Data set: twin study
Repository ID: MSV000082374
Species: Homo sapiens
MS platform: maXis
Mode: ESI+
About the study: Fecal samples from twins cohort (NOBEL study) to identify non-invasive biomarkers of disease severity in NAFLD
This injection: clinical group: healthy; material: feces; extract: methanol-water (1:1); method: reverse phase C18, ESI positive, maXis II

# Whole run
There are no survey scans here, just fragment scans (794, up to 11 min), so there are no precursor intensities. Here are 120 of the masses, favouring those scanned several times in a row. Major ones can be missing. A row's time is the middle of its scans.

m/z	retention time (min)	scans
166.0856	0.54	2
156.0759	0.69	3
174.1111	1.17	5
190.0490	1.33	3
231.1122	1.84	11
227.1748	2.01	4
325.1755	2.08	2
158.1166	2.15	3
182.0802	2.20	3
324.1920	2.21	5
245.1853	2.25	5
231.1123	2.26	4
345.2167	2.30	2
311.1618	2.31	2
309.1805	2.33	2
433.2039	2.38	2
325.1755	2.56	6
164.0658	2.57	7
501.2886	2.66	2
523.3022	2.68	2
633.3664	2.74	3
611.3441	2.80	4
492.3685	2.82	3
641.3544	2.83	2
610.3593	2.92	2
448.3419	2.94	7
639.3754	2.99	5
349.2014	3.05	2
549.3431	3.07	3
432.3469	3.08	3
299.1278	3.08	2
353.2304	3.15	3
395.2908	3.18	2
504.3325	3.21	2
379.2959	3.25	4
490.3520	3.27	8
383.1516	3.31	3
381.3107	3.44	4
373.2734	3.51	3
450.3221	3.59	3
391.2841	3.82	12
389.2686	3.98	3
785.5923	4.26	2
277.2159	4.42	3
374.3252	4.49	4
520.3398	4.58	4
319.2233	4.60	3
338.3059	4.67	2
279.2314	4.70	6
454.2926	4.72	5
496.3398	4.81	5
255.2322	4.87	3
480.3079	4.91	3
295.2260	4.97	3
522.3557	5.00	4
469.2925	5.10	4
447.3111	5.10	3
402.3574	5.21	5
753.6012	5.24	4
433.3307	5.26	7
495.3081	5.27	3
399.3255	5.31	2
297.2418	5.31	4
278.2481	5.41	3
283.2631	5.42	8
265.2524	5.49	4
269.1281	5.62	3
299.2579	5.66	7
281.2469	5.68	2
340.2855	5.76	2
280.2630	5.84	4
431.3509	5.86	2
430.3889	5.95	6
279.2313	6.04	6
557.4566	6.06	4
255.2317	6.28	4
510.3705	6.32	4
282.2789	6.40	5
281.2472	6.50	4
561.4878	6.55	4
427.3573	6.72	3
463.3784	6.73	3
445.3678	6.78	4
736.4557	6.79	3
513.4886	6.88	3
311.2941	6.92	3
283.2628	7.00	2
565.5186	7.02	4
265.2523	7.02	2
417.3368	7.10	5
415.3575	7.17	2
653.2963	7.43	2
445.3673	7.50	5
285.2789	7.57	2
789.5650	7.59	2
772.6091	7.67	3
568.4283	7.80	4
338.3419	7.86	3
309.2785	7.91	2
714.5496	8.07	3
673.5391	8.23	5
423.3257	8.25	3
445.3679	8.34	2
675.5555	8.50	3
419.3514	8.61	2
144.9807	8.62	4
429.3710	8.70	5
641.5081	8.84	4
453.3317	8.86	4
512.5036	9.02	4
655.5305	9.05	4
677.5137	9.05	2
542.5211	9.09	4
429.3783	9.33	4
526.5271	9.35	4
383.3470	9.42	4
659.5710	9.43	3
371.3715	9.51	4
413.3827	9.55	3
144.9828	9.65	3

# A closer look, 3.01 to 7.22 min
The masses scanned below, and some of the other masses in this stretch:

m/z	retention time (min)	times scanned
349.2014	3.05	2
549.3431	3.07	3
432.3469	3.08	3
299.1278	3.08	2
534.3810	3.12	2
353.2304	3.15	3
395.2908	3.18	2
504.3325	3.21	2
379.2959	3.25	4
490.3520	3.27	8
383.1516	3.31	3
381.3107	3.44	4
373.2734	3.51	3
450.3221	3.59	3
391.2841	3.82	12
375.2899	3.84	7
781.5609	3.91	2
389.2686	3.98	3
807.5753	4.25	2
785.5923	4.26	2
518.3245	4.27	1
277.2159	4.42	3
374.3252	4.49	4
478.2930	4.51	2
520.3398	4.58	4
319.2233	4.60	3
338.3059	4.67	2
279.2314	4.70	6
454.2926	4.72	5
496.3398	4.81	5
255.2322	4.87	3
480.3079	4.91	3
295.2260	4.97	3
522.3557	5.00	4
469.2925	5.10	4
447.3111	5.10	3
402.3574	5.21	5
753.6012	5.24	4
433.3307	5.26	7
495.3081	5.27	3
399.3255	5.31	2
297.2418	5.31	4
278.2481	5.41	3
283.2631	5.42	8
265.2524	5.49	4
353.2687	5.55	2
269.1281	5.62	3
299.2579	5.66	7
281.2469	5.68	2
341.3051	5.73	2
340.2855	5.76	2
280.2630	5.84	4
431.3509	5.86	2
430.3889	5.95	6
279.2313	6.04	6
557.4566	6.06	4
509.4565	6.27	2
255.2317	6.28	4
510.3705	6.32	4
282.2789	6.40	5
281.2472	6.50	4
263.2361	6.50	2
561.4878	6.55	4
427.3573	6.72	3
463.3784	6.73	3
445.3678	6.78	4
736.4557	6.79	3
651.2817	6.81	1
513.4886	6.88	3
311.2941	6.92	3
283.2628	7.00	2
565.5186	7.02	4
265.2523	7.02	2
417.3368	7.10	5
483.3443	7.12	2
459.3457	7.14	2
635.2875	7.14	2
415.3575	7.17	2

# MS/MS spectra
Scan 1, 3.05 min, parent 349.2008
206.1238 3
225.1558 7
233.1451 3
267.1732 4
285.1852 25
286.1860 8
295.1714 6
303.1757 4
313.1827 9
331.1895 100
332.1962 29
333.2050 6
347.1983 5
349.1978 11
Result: Neutral losses: H2O to 331.1895. Fragment formulas: 331.1895 C20H27O4+, 267.1732 C19H23O+. Likely formula C20H28O5 ([M+H]+, ion C20H29O5+).

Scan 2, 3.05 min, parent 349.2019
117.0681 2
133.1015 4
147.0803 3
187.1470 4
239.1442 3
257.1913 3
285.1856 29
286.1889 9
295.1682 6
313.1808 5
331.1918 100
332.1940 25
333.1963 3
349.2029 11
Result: Neutral losses: CH2O2 + H2O to 285.1856. Ion formula probably C20H29O5+. A better scan would help confirm this.

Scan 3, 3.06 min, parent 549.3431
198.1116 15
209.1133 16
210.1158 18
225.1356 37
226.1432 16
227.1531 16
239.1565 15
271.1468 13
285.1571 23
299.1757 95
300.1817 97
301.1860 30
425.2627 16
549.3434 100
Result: Likely formula C32H44N4O4 ([M+H]+, ion C32H45N4O4+). A better scan would help confirm this.

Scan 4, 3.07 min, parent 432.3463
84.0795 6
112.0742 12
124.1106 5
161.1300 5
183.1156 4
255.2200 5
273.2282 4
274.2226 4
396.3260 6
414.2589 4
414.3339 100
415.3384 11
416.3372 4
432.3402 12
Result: Fragment formulas: 414.3339 C27H44NO2+, 396.3260 C27H42NO+, 112.0742 C6H10NO+, 84.0795 C5H10N+. Likely formula C27H45NO3 ([M+H]+, ion C27H46NO3+). Class: Steroids and steroid derivatives.
Ranked candidates for C27H45NO3 [M+H]+:
Peimine, CC1CCC2N(C1)CC1C3CC4C(CC(O)C5CC(O)CCC54C)C3CCC1C2(C)O, p=0.20
CC1CNC2C(C)C3C(CC4C5CCC6CC(O)CCC6(C)C5CCC43C)OC2(O)C1, p=0.14
other, p=0.66

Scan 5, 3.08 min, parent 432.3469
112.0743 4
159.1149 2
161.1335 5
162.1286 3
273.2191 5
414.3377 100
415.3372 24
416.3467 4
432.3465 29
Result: Composition C27H46NO3+; not identified further. A better scan would help confirm this.

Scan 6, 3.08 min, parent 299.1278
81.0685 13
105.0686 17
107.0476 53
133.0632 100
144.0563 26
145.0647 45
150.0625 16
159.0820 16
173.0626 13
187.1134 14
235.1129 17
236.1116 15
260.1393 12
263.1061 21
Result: Peaks explained: 263.1061 C18H15O2+, 145.0647 C10H9O+, 133.0632 C9H9O+, 107.0476 C7H7O+, 105.0686 C8H9+, 81.0685 C6H9+. Composition C18H19O4+; not identified further.
Ranked candidates for C18H18O4 [M+H]+:
Enterolactone, O=C1OCC(Cc2cccc(O)c2)C1Cc1cccc(O)c1, p=0.26
3,4-bis[(4-hydroxyphenyl)methyl]oxolan-2-one, O=C1OCC(Cc2ccc(O)cc2)C1Cc1ccc(O)cc1, p=0.06
other, p=0.68

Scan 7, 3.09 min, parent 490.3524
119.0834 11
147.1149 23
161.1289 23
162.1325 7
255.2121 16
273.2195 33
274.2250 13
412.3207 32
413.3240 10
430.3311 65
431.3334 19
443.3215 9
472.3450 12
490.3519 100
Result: Neutral losses: C2H4O2 to 430.3311. Ion formula probably C29H48NO5+. A better scan would help confirm this.
Ranked candidates for C29H47NO5 [M+H]+:
CC(=O)OC1CC2C3CCC4C(=O)C(O)CCC4(C)C3CCC2(C)C1C(C)C1NCC(C)CC1O, p=0.08
CC(=O)OC1CC(CO)CNC12OC1CC3C4CCC5CC(O)CCC5(C)C4CCC3(C)C1C2C (in silico), p=0.03
other, p=0.89

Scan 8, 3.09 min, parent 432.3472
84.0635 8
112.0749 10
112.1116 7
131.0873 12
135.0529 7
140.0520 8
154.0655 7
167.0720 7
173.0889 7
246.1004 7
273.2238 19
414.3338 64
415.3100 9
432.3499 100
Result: Neutral losses: H2O to 414.3338. Formula candidates: C27H46NO3+, score 0.81. The first would be C27H45NO3 as [M+H]+. If C27H46NO3+: fragment formulas: 414.3338 C27H44NO2+, 112.1116 C7H14N+, 112.0749 C6H10NO+. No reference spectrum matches.

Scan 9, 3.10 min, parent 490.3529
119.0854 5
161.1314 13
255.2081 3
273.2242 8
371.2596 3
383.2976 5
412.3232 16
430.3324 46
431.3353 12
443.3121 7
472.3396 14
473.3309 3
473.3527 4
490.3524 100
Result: Neutral losses: H2O to 472.3396. Assigned ions: 472.3396 C29H46NO4+, 443.3121 C28H43O4+, 255.2081 C19H27+, 161.1314 C12H17+, 119.0854 C9H11+. Likely formula C29H47NO5 ([M+H]+, ion C29H48NO5+).

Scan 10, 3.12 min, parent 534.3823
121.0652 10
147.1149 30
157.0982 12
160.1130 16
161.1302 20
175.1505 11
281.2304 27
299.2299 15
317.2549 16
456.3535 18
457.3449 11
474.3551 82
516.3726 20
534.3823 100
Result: No confident formula. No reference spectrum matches.

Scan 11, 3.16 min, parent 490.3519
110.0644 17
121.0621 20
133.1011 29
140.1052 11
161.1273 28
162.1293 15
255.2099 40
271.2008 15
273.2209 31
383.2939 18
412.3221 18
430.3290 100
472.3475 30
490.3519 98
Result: Neutral losses: C2H4O2 to 430.3290. Peaks explained: 430.3290 C27H44NO3+, 273.2209 C19H29O+, 255.2099 C19H27+. Ion formula probably C29H48NO5+.

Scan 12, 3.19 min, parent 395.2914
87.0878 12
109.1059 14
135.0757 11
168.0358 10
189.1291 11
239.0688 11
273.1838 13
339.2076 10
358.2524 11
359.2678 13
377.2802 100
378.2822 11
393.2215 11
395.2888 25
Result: Neutral losses: H2O to 377.2802, 2 H2O to 359.2678. Ion formula probably C22H39N2O4+. A better scan would help confirm this.

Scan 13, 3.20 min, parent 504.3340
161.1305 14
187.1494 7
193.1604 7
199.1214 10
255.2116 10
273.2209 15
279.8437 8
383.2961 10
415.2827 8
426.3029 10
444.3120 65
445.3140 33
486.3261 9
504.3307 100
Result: Neutral losses: C2H4O2 to 444.3120. Ion formula probably C29H46NO6+. A better scan would help confirm this.

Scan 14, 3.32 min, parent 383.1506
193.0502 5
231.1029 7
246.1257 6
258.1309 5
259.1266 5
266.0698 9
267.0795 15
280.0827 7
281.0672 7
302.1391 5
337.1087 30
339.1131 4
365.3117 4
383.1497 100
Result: Fragments: 337.1087 C20H18ClN2O+, 266.0698 C17H13ClN+, 246.1257 C18H16N+, 193.0502 C10H10ClN2+. Likely formula C22H23ClN2O2 ([M+H]+, ion C22H24ClN2O2+).
Ranked candidates for C22H23ClN2O2 [M+H]+:
CCOC(=O)N1CC=C(C2c3ccc(Cl)cc3CCc3cccnc32)CC1, p=0.20
CCOC(=O)N1CCC(=C2c3cc(Cl)ccc3CCc3cccnc32)CC1, p=0.05
other, p=0.75

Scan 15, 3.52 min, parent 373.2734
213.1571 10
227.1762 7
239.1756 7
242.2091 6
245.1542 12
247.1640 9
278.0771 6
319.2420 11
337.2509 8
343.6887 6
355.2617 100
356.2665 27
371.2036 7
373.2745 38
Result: Peaks explained: 355.2617 C24H35O2+, 319.2420 C24H31+. Composition C24H37O3+; not identified further. Class: Steroids and steroid derivatives.

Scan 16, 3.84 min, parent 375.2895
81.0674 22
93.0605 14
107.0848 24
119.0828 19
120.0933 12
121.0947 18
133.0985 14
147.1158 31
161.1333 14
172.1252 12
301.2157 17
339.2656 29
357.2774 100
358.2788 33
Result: Fragment formulas: 357.2774 C24H37O2+, 339.2656 C24H35O+, 301.2157 C20H29O2+, 147.1158 C11H15+, 107.0848 C8H11+. Composition C24H39O3+; not identified further. Class: Steroids and steroid derivatives.

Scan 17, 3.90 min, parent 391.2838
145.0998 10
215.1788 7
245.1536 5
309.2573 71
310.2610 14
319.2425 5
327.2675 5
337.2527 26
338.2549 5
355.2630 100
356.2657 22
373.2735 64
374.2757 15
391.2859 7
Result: Peaks explained: 355.2630 C24H35O2+, 309.2573 C23H33+. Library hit: 12-Ketolithocholic acid; C24H38O4; [M+H]+; CC(CCC(=O)O)C1CCC2C3CCC4CC(O)CCC4(C)C3CC(=O)C12C.

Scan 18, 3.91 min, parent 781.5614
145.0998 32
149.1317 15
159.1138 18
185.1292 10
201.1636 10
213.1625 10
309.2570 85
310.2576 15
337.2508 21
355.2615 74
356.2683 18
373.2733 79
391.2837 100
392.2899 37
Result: Fragments: 391.2837 C24H39O4+, 373.2733 C24H37O3+, 355.2615 C24H35O2+, 309.2570 C23H33+. Composition C48H77O8+; not identified further.

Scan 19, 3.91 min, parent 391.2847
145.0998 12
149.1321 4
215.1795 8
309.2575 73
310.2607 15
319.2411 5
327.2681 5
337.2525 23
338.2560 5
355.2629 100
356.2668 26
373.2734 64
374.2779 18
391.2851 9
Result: Losses: H2O (water) to 373.2734, H4O2 (two waters) to 355.2629. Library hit: 12-Ketolithocholic acid; C24H38O4; [M+H]+; CC(CCC(=O)O)C1CCC2C3CCC4CC(O)CCC4(C)C3CC(=O)C12C.

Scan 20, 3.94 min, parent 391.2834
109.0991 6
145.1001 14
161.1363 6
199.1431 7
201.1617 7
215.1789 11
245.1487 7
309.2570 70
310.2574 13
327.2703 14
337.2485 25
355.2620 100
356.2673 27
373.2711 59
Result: Neutral losses: H2O (water) to 373.2711, H4O2 (two waters) to 355.2620. C24H38O4, [M+H]+: 12-Ketolithocholic acid or an isomer (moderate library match). C1C(=O)C2(C)C(C(C)CCC(=O)O)CCC2C2CCC3CC(O)CCC3(C)C12

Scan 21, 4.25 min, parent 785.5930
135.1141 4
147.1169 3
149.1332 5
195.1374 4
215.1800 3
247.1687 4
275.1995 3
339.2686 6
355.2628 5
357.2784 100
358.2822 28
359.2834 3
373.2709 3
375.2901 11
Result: Peaks explained: 357.2784 C24H37O2+, 355.2628 C24H35O2+, 247.1687 C16H23O2+, 195.1374 C12H19O2+. Composition C48H81O8+; not identified further.

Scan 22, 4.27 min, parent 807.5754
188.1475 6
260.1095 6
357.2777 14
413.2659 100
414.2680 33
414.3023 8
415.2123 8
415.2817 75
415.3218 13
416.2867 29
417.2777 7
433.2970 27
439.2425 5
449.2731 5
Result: Composition C48H80NaO8+; not identified further. Class: Steroids and steroid derivatives.

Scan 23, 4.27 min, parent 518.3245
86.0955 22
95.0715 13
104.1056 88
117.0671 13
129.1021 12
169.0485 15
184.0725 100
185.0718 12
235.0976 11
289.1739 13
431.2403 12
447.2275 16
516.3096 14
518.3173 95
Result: Fragments: 184.0725 C5H15NO4P+, 104.1056 C5H14NO+, 86.0955 C5H12N+. Fragments are those of a lysophosphatidylcholine. Mass fits LPC 18:3, C26H48NO7P, as [M+H]+.

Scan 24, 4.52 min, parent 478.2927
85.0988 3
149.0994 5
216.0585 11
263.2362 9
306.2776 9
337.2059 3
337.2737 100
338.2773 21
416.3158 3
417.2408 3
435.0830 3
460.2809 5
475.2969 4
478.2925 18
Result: Peaks explained: 337.2737 C21H37O3+, 306.2776 C20H36NO+, 263.2362 C18H31O+. Fragments are those of a lysophosphatidylethanolamine. Mass fits LPE 18:2, C23H44NO7P, as [M+H]+.

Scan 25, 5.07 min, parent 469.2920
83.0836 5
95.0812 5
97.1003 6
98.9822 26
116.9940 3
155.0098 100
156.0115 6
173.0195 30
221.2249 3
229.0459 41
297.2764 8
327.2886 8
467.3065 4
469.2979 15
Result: Assigned product ions: 327.2886 C20H39O3+, 297.2764 C19H37O2+, 229.0459 C6H14O7P+, 173.0195 C3H10O6P+, 155.0098 C3H8O5P+, 97.1003 C7H13+. [M+H]+ of LPG O-16:1, C22H45O8P.

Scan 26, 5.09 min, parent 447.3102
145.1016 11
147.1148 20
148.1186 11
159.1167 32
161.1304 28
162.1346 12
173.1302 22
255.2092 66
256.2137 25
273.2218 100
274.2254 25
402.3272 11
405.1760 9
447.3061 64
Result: Ion formula probably C27H43O5+. A better scan would help confirm this.

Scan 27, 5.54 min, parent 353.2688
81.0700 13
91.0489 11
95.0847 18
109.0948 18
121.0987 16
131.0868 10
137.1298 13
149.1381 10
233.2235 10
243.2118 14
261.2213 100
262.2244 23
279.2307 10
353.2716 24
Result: Composition C21H37O4+; not identified further.

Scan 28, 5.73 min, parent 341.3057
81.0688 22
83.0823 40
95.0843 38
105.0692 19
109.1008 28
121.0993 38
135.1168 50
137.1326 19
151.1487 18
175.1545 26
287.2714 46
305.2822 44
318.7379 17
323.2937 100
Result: Fragments: 323.2937 C21H39O2+, 135.1168 C10H15+. Composition C21H41O3+; not identified further.

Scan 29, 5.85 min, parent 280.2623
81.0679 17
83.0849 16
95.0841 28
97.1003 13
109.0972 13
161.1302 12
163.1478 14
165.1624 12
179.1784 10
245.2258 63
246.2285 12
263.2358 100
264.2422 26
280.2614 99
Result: Assigned product ions: 263.2358 C18H31O+, 245.2258 C18H29+, 95.0841 C7H11+, 83.0849 C6H11+. Composition C18H34NO+; not identified further.

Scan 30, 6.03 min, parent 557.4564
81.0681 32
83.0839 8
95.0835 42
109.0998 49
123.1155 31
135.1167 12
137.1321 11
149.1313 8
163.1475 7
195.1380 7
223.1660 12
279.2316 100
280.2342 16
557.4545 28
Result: Composition C36H61O4+; not identified further.

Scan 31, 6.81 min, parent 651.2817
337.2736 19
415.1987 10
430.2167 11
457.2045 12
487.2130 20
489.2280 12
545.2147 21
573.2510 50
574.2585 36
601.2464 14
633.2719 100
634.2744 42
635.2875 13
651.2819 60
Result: Neutral losses: C6H10O5 to 489.2280. No confident formula. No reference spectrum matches.

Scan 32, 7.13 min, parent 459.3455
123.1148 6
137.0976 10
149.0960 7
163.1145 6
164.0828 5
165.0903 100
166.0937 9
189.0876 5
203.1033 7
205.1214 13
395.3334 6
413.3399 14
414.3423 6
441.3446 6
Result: Assigned ions: 413.3399 C28H45O2+, 205.1214 C13H17O2+, 165.0903 C10H13O2+, 149.0960 C10H13O+. Composition C29H47O4+; not identified further. Class: Prenol lipids.

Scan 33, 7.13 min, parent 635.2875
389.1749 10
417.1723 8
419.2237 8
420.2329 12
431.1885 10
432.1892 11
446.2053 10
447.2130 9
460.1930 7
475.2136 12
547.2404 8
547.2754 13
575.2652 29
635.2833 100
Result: Neutral losses: C2H4O2 to 575.2652. No confident formula. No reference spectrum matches.

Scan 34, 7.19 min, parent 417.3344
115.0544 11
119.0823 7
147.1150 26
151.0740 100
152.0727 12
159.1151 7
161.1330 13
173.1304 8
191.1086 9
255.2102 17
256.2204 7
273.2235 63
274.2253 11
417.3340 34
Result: Composition C27H45O3+; not identified further. A better scan would help confirm this.
Ranked candidates for C27H44O3 [M+H]+:
Tigogenin, CC1CCC2(OC1)OC1CC3C4CCC5CC(O)CCC5(C)C4CCC3(C)C1C2C, p=0.24
CC1CCC2(OC1)OC1CC3C4CCC5CCC(O)CC5(C)C4CCC3(C)C1C2C, p=0.13
CC1CCC2(OC1)OC1CC3C4CCC5C(O)CCCC5(C)C4CCC3(C)C1C2C, p=0.06
CC1CCC2(OC1)OC1CC3C4CCC5CCCCC5(C)C4CC(O)C3(C)C1C2C, p=0.05
other, p=0.52

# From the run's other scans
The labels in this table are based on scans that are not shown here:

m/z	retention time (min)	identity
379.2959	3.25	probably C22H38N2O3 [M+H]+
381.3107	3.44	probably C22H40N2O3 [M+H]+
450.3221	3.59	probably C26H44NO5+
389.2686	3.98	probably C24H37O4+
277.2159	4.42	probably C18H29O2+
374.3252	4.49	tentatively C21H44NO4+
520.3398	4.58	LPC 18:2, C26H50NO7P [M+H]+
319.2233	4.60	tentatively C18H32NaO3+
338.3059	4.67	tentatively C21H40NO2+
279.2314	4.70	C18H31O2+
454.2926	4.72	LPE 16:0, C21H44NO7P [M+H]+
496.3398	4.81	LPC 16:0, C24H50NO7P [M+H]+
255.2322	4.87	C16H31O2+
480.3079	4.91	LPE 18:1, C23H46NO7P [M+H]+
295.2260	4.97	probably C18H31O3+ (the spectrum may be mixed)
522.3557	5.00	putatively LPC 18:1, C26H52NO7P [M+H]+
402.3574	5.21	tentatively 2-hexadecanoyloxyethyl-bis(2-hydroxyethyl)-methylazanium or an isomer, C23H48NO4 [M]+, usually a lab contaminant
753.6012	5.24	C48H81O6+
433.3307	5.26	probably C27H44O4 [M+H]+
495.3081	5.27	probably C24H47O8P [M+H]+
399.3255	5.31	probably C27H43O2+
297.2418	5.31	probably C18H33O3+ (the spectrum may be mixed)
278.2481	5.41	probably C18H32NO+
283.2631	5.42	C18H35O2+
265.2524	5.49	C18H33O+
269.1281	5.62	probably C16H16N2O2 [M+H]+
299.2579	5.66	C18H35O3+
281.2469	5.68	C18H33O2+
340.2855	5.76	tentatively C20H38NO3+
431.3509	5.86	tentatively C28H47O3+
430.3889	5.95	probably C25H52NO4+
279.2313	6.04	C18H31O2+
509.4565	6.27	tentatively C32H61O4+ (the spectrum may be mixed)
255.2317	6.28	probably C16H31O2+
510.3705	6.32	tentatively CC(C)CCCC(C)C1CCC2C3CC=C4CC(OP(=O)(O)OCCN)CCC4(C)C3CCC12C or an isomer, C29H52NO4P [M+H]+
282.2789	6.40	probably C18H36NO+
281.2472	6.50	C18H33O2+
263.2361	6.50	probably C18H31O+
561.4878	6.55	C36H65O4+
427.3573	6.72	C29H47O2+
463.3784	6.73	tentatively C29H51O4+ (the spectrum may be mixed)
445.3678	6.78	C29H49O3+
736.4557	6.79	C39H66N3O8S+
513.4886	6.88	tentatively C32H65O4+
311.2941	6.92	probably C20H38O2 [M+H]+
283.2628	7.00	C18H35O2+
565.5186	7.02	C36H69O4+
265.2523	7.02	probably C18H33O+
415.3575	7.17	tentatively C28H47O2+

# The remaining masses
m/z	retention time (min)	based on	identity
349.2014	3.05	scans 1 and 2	probably C20H28O5 [M+H]+
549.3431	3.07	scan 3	probably C32H44N4O4 [M+H]+
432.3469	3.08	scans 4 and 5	probably C27H45NO3 [M+H]+
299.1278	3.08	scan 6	C18H19O4+
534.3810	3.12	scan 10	unlabelled
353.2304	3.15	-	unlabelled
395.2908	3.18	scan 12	tentatively C22H39N2O4+
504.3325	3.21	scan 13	tentatively C29H46NO6+
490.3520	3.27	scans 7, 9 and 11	probably C29H47NO5 [M+H]+
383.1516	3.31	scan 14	probably C22H23ClN2O2 [M+H]+
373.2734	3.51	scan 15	C24H37O3+
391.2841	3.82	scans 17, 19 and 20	putatively 12-Ketolithocholic acid, C24H38O4 [M+H]+
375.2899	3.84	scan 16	C24H39O3+
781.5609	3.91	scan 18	C48H77O8+
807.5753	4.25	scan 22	C48H80NaO8+
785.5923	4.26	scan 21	C48H81O8+
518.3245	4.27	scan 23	LPC 18:3, C26H48NO7P [M+H]+
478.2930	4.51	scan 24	LPE 18:2, C23H44NO7P [M+H]+
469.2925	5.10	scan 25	LPG O-16:1, C22H45O8P [M+H]+
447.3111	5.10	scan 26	tentatively C27H43O5+
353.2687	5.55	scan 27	C21H37O4+
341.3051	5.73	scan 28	C21H41O3+
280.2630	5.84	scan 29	C18H34NO+
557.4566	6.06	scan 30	C36H61O4+
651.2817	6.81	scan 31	unlabelled
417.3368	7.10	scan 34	probably C27H45O3+
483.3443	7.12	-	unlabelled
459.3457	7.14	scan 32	C29H47O4+
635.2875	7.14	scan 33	unlabelled